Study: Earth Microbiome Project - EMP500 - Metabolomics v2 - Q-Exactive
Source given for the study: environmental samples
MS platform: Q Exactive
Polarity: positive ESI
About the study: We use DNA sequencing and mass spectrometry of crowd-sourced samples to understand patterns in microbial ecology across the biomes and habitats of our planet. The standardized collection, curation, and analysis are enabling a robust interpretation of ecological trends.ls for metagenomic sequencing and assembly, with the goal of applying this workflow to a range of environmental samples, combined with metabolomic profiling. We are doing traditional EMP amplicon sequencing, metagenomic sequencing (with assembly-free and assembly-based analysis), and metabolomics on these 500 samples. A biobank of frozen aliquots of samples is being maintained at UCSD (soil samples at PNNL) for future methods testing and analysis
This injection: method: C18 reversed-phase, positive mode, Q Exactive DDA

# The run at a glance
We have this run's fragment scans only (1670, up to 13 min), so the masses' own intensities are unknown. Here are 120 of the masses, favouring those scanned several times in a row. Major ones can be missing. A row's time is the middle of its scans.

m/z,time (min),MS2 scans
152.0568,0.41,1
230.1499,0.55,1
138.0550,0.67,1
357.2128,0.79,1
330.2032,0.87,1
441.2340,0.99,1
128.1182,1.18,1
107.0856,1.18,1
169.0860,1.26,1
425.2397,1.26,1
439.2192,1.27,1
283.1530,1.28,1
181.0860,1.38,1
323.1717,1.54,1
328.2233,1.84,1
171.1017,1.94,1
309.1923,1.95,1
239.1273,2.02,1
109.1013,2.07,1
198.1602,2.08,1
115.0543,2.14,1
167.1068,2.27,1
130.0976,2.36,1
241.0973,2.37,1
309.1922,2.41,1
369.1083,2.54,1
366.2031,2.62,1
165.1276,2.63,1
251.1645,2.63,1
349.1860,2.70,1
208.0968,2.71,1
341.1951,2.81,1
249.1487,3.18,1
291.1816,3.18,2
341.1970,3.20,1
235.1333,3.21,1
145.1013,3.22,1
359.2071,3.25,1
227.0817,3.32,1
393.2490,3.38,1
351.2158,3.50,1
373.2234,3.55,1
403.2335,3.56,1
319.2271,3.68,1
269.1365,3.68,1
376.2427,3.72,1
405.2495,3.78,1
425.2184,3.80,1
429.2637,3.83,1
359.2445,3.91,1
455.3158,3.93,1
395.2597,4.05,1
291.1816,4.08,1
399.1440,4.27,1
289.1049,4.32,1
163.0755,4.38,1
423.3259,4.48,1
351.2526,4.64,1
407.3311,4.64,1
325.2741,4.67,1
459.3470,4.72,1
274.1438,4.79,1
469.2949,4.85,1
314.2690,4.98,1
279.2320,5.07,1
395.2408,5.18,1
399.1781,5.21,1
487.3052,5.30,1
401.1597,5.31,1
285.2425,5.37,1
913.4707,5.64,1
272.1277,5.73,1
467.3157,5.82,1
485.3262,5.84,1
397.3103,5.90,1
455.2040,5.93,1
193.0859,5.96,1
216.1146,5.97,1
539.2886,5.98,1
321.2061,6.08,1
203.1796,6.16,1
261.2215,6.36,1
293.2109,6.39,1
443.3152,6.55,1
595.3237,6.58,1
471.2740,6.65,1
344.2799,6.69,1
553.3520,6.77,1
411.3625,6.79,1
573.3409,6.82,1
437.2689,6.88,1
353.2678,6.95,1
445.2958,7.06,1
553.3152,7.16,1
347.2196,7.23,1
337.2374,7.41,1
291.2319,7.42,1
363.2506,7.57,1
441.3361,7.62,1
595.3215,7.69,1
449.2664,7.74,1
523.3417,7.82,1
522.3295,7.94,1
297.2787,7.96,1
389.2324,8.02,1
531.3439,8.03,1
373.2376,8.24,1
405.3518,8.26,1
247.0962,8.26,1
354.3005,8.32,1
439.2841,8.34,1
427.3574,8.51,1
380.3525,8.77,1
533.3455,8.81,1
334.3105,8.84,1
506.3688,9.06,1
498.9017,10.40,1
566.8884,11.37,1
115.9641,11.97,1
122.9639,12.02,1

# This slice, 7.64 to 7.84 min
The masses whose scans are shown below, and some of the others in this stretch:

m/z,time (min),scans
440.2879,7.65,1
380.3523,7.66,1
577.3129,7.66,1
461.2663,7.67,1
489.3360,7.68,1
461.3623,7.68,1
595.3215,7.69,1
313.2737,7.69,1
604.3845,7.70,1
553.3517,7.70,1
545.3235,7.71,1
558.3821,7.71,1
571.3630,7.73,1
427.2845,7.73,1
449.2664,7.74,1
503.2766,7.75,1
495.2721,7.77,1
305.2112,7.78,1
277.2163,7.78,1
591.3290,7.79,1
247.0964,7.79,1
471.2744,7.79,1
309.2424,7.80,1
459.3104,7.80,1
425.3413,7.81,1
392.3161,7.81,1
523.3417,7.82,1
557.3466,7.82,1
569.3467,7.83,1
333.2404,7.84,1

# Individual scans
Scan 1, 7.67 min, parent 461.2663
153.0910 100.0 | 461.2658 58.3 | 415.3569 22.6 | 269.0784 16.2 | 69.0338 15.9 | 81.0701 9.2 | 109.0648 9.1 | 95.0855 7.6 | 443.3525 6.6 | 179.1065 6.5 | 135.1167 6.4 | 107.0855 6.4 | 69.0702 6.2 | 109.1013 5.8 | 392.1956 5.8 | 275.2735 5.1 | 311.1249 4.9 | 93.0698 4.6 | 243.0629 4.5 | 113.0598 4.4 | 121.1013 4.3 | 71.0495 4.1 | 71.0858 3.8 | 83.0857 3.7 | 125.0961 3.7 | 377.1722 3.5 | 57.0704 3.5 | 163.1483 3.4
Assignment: Formula candidates: C23H42O7P+ 0.76; C28H38NaO4+ 0.14. The first would be C23H41O7P as [M+H]+. If C23H42O7P+: peaks explained: 269.0784 C9H18O7P+, 153.0910 C9H13O2+, 109.0648 C7H9O+, 95.0855 C7H11+, 81.0701 C6H9+, 69.0338 C4H5O+. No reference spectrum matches.

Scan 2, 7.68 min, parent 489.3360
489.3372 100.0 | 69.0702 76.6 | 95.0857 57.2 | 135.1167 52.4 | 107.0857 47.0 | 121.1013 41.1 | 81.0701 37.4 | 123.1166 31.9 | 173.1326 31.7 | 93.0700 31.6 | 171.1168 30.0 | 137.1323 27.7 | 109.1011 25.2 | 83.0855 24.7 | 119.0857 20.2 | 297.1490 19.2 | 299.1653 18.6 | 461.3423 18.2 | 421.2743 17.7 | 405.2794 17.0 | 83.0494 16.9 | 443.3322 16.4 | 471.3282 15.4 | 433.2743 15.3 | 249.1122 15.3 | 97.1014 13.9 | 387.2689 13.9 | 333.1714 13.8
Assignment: Assigned product ions: 173.1326 C13H17+, 107.0857 C8H11+, 95.0857 C7H11+, 93.0700 C7H9+, 81.0701 C6H9+, 69.0702 C5H9+. Best ion formula, uncertain: C33H45O3+. (p = 0.69)

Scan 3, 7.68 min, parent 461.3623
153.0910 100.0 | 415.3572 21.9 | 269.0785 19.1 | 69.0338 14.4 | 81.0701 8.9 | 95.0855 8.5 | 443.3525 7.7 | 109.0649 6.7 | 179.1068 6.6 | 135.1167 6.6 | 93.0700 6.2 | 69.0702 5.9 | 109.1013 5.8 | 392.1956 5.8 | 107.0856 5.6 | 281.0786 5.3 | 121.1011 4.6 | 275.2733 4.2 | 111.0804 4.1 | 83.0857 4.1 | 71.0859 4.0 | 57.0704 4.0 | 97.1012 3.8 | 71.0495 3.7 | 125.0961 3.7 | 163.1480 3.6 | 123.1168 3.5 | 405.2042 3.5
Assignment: Ion formula C29H49O4+; adduct and structure open. (p = 0.99)

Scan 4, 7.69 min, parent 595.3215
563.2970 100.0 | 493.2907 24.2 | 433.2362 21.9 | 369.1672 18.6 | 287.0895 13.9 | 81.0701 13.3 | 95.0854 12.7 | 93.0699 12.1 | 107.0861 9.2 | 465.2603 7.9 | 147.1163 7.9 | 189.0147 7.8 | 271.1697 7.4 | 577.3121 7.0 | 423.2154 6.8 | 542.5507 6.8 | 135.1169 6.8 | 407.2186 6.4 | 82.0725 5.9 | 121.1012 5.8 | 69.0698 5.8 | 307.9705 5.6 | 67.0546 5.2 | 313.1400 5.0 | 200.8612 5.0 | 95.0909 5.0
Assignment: By mass alone: 95.0854 C7H11+, 93.0699 C7H9+, 81.0701 C6H9+, 69.0698 C5H9+, 67.0546 C5H7+. Formula: undetermined. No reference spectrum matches.

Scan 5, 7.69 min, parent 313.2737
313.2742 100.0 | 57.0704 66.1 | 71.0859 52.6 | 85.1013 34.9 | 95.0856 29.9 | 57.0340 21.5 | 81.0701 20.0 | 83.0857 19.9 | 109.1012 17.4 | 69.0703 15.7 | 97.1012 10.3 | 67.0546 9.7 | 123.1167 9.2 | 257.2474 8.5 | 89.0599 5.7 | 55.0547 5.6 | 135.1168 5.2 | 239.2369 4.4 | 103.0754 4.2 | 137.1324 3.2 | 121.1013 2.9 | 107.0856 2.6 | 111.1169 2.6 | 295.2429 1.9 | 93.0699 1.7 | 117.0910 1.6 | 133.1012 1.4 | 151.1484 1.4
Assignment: Assigned product ions: 85.1013 C6H13+, 71.0859 C5H11+, 57.0704 C4H9+. Ion formula C19H37O3+; adduct and structure open. (p = 1.00) Likely class: Glycerolipids.

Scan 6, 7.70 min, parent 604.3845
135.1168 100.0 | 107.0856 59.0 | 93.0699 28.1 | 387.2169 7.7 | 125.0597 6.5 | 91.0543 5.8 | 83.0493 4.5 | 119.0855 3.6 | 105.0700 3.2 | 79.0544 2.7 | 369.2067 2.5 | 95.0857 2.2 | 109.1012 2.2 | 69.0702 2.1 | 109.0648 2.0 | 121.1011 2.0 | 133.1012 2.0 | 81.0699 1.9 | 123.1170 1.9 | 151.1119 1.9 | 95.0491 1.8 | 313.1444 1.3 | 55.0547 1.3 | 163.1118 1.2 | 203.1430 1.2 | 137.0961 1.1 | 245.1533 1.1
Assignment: Best ion formula, uncertain: C34H54NO8+. (p = 0.80)

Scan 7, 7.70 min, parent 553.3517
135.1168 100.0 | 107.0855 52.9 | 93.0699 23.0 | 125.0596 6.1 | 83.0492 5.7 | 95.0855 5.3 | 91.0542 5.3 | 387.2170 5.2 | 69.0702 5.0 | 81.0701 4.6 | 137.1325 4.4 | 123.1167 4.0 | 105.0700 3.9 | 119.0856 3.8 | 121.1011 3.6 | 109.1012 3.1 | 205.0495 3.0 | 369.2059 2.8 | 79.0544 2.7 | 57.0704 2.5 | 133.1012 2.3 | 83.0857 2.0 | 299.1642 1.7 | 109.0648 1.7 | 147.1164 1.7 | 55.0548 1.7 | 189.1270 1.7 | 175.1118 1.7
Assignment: Best ion formula, uncertain: C34H49O6+. (p = 0.70)

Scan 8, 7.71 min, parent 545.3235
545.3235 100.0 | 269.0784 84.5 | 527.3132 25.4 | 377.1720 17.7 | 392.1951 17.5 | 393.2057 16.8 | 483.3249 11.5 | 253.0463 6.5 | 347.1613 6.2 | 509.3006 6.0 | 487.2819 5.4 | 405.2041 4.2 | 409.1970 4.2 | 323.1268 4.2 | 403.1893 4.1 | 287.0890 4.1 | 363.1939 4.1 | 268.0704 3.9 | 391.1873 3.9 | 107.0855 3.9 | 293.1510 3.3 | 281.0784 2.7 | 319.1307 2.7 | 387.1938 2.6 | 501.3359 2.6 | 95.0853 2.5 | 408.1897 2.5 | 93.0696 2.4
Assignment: Neutral losses: H2O to 527.3132. Formula candidates: C33H46NaO5+ 0.18. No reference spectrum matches.

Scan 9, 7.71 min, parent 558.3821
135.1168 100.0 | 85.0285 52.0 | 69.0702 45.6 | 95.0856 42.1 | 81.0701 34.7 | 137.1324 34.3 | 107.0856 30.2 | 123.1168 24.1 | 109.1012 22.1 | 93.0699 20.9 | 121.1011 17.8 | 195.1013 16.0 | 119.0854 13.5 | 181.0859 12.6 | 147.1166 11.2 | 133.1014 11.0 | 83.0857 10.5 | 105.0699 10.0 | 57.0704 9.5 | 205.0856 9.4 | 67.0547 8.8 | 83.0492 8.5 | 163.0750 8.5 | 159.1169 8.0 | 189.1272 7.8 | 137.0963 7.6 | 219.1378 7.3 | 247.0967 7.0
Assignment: By mass alone: 137.1324 C10H17+, 95.0856 C7H11+, 85.0285 C4H5O2+, 81.0701 C6H9+, 69.0702 C5H9+. Formula candidates: C30H56NO6S+ 0.25. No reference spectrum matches.

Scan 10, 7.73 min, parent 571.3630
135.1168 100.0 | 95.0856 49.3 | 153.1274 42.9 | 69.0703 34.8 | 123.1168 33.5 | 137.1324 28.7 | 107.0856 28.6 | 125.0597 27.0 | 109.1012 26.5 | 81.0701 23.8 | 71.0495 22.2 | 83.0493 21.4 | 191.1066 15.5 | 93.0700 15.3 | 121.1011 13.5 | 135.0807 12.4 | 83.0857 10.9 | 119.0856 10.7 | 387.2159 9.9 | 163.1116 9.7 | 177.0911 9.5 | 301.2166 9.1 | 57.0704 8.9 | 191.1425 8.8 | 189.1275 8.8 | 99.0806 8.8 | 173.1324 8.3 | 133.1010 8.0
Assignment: Ion formula C34H51O7+; adduct and structure open. (p = 1.00)

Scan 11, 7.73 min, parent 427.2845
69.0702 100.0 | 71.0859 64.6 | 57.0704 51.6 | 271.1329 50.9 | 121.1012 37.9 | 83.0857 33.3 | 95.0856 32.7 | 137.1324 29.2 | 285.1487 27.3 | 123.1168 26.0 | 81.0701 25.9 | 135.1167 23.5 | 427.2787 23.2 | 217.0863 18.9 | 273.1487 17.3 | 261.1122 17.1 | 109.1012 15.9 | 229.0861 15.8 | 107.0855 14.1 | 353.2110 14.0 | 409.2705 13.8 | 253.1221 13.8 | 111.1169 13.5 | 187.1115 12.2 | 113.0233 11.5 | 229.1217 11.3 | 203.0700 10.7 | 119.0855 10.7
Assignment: Peaks explained: 271.1329 C17H19O3+, 95.0856 C7H11+, 83.0857 C6H11+, 71.0859 C5H11+, 69.0702 C5H9+, 57.0704 C4H9+. Best ion formula, uncertain: C27H39O4+. (p = 0.78)

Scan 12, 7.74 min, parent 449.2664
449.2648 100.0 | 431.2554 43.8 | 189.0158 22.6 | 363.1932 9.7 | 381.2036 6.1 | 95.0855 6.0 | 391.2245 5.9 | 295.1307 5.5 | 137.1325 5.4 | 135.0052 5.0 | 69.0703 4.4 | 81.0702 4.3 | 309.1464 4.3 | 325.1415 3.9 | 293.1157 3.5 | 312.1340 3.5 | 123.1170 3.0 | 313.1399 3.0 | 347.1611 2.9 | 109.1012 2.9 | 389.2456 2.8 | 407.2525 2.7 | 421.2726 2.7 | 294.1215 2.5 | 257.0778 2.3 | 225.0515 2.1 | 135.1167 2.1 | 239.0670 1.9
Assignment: Neutral losses: H2O to 431.2554, C5H8 to 381.2036. Best ion formula, uncertain: C27H38NaO4+. This ion alone may not settle the call. (p = 0.77)

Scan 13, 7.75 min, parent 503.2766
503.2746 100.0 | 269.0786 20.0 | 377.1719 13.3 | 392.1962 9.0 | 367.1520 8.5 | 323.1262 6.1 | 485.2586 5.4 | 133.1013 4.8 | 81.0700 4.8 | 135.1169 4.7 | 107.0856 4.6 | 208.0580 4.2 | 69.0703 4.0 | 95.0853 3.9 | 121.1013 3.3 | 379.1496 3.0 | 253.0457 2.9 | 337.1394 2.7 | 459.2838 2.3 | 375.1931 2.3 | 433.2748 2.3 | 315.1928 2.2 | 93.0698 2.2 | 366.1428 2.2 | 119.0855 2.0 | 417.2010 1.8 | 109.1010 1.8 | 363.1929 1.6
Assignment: By mass alone: 107.0856 C8H11+, 95.0853 C7H11+, 93.0698 C7H9+, 81.0700 C6H9+, 69.0703 C5H9+. Formula candidates: C25H44O8P+ 0.54. The first would be C25H43O8P as [M+H]+. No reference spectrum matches.

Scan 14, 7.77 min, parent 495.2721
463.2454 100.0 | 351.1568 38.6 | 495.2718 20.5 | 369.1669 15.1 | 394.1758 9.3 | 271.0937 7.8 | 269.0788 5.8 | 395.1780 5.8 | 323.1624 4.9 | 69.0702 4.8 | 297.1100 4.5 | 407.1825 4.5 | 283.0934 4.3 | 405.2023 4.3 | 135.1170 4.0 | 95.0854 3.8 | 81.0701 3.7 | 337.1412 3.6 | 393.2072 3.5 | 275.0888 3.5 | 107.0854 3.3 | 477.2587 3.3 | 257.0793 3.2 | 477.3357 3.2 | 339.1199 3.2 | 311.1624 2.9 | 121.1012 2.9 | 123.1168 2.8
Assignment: Neutral losses: CH4O to 463.2454. Best ion formula, uncertain: C28H40NaO6+. This ion alone may not settle the call. (p = 0.66)

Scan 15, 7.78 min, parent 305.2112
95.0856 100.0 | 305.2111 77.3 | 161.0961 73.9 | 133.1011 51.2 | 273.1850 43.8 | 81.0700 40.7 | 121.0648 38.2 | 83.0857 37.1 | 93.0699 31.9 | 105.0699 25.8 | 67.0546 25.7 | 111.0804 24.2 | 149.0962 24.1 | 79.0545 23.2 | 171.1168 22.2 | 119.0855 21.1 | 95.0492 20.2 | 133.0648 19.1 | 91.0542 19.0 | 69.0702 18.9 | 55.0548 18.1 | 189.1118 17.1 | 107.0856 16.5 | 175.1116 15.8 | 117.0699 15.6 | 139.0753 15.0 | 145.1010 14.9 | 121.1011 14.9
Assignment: Fragment formulas: 161.0961 C11H13O+, 95.0856 C7H11+. Ion formula C19H29O3+; adduct and structure open. (p = 1.00).
Candidates for C19H28O3 [M+H]+, with the chance of each:
  CCC=CC=C1C(=O)C=CC1CCCCCCCC(=O)OC (19%)
  other (81%)

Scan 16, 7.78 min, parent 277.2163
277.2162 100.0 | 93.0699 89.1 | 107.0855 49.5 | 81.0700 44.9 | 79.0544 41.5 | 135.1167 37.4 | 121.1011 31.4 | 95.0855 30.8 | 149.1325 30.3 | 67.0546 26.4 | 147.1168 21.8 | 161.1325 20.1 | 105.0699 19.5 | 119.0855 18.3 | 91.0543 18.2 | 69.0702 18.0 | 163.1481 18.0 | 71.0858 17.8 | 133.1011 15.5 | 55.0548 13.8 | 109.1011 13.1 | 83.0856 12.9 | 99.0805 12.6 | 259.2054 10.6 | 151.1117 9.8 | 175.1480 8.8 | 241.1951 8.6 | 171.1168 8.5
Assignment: Ion formula C18H29O2+; adduct and structure open. (p = 1.00)

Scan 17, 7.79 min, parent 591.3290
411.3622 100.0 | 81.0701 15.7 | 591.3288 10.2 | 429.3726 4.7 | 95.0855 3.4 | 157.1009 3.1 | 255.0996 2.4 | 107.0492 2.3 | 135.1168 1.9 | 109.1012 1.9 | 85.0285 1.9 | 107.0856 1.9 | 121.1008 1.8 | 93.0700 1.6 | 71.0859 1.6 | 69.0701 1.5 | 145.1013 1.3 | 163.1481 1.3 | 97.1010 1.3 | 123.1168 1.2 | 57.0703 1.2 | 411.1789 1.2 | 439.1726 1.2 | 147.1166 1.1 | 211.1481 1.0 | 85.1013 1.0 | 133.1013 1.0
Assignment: By mass alone: 81.0701 C6H9+. Formula candidates: C34H48NaO7+ 0.29. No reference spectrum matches.

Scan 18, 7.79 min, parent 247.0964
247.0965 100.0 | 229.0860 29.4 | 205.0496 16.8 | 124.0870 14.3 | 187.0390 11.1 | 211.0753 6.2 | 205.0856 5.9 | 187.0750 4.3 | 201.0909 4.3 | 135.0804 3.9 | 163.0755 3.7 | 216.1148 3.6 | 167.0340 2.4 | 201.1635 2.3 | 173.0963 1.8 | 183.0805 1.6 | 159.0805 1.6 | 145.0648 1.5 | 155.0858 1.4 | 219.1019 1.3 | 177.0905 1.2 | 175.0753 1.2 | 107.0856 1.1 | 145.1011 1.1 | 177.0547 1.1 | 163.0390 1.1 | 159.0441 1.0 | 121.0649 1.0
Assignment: Neutral losses: H2O to 229.0860, 2 H2O to 211.0753, C2H2O to 205.0856, C3H6 to 205.0496. Fragments: 229.0860 C14H13O3+, 205.0496 C11H9O4+, 187.0390 C11H7O3+. C14H15O4+; most likely C14H14O4 as [M+H]+. No structure assigned. (p = 0.83)

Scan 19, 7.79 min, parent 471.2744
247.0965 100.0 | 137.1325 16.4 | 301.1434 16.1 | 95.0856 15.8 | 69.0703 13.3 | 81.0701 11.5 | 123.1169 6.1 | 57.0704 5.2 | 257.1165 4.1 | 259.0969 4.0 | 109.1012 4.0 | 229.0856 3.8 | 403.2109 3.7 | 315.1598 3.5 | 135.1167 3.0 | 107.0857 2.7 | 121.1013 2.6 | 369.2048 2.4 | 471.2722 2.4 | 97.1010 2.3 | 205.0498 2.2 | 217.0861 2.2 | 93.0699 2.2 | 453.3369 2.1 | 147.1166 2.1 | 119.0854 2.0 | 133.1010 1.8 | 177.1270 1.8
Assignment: Fragments: 247.0965 C14H15O4+, 137.1325 C10H17+. Best ion formula, uncertain: C28H39O6+. (p = 0.62)

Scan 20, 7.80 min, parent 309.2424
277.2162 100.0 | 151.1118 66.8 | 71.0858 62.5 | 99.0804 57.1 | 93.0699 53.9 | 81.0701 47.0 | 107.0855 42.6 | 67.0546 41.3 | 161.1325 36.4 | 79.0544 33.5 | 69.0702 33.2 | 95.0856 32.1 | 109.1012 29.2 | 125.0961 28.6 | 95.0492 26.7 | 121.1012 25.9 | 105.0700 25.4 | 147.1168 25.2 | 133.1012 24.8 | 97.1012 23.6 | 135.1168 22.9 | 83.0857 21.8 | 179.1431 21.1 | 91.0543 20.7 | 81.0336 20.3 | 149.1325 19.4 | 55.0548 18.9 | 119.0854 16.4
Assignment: Neutral losses: CH4O to 277.2162. Fragment formulas: 277.2162 C18H29O2+, 151.1118 C10H15O+, 71.0858 C5H11+. Likely the lipid FA 18:3;O methyl ester (C19H32O3, [M+H]+). (p = 0.75)

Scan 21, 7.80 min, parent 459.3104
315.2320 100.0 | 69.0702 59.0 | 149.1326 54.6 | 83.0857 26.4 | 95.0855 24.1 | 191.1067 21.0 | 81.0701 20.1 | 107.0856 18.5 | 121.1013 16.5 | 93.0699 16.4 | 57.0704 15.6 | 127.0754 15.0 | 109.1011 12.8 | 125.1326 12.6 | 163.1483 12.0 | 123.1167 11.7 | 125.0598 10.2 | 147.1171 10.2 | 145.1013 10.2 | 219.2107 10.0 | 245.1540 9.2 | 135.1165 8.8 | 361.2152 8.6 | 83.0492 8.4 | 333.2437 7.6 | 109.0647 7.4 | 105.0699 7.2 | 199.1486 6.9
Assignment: Ion formula C28H43O5+; adduct and structure open. (p = 0.98) Likely class: Prenol lipids.

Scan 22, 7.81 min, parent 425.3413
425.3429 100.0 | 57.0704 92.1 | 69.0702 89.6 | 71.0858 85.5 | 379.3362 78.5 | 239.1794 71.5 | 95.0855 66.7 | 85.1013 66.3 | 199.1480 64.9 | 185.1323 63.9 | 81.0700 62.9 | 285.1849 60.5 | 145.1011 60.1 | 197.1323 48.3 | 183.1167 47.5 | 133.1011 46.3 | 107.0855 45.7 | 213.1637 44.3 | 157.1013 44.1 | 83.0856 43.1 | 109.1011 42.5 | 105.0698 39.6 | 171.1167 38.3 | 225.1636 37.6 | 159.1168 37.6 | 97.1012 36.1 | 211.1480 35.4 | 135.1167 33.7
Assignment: Ion formula C29H45O2+; adduct and structure open. (p = 0.93)

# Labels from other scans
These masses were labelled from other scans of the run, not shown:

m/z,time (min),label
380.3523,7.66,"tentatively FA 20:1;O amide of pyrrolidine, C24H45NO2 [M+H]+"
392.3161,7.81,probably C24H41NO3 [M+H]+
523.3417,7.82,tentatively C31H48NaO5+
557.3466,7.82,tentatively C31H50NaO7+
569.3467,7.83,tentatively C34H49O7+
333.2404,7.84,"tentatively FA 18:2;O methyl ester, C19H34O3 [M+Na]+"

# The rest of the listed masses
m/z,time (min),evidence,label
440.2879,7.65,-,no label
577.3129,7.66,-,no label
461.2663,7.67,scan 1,no label
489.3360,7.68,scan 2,tentatively C33H45O3+
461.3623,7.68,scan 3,C29H49O4+
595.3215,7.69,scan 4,no label
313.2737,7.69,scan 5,C19H37O3+
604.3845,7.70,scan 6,tentatively C34H54NO8+
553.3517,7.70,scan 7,tentatively C34H49O6+
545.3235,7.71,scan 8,no label
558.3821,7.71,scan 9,no label
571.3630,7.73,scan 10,C34H51O7+
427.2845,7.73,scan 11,tentatively C27H39O4+
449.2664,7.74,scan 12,tentatively C27H38NaO4+
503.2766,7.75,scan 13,no label
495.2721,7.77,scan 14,tentatively C28H40NaO6+
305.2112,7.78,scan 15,C19H29O3+
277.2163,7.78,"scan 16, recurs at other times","C18H29O2+ (perhaps background, or a peak's tail)"
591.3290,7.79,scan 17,no label
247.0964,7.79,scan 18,probably C14H14O4 [M+H]+
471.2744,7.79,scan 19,tentatively C28H39O6+
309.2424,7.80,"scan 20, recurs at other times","likely FA 18:3;O methyl ester, C19H32O3 [M+H]+ (perhaps background, or a peak's tail)"
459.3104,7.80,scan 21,C28H43O5+
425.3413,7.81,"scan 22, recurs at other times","C29H45O2+ (perhaps background, or a peak's tail)"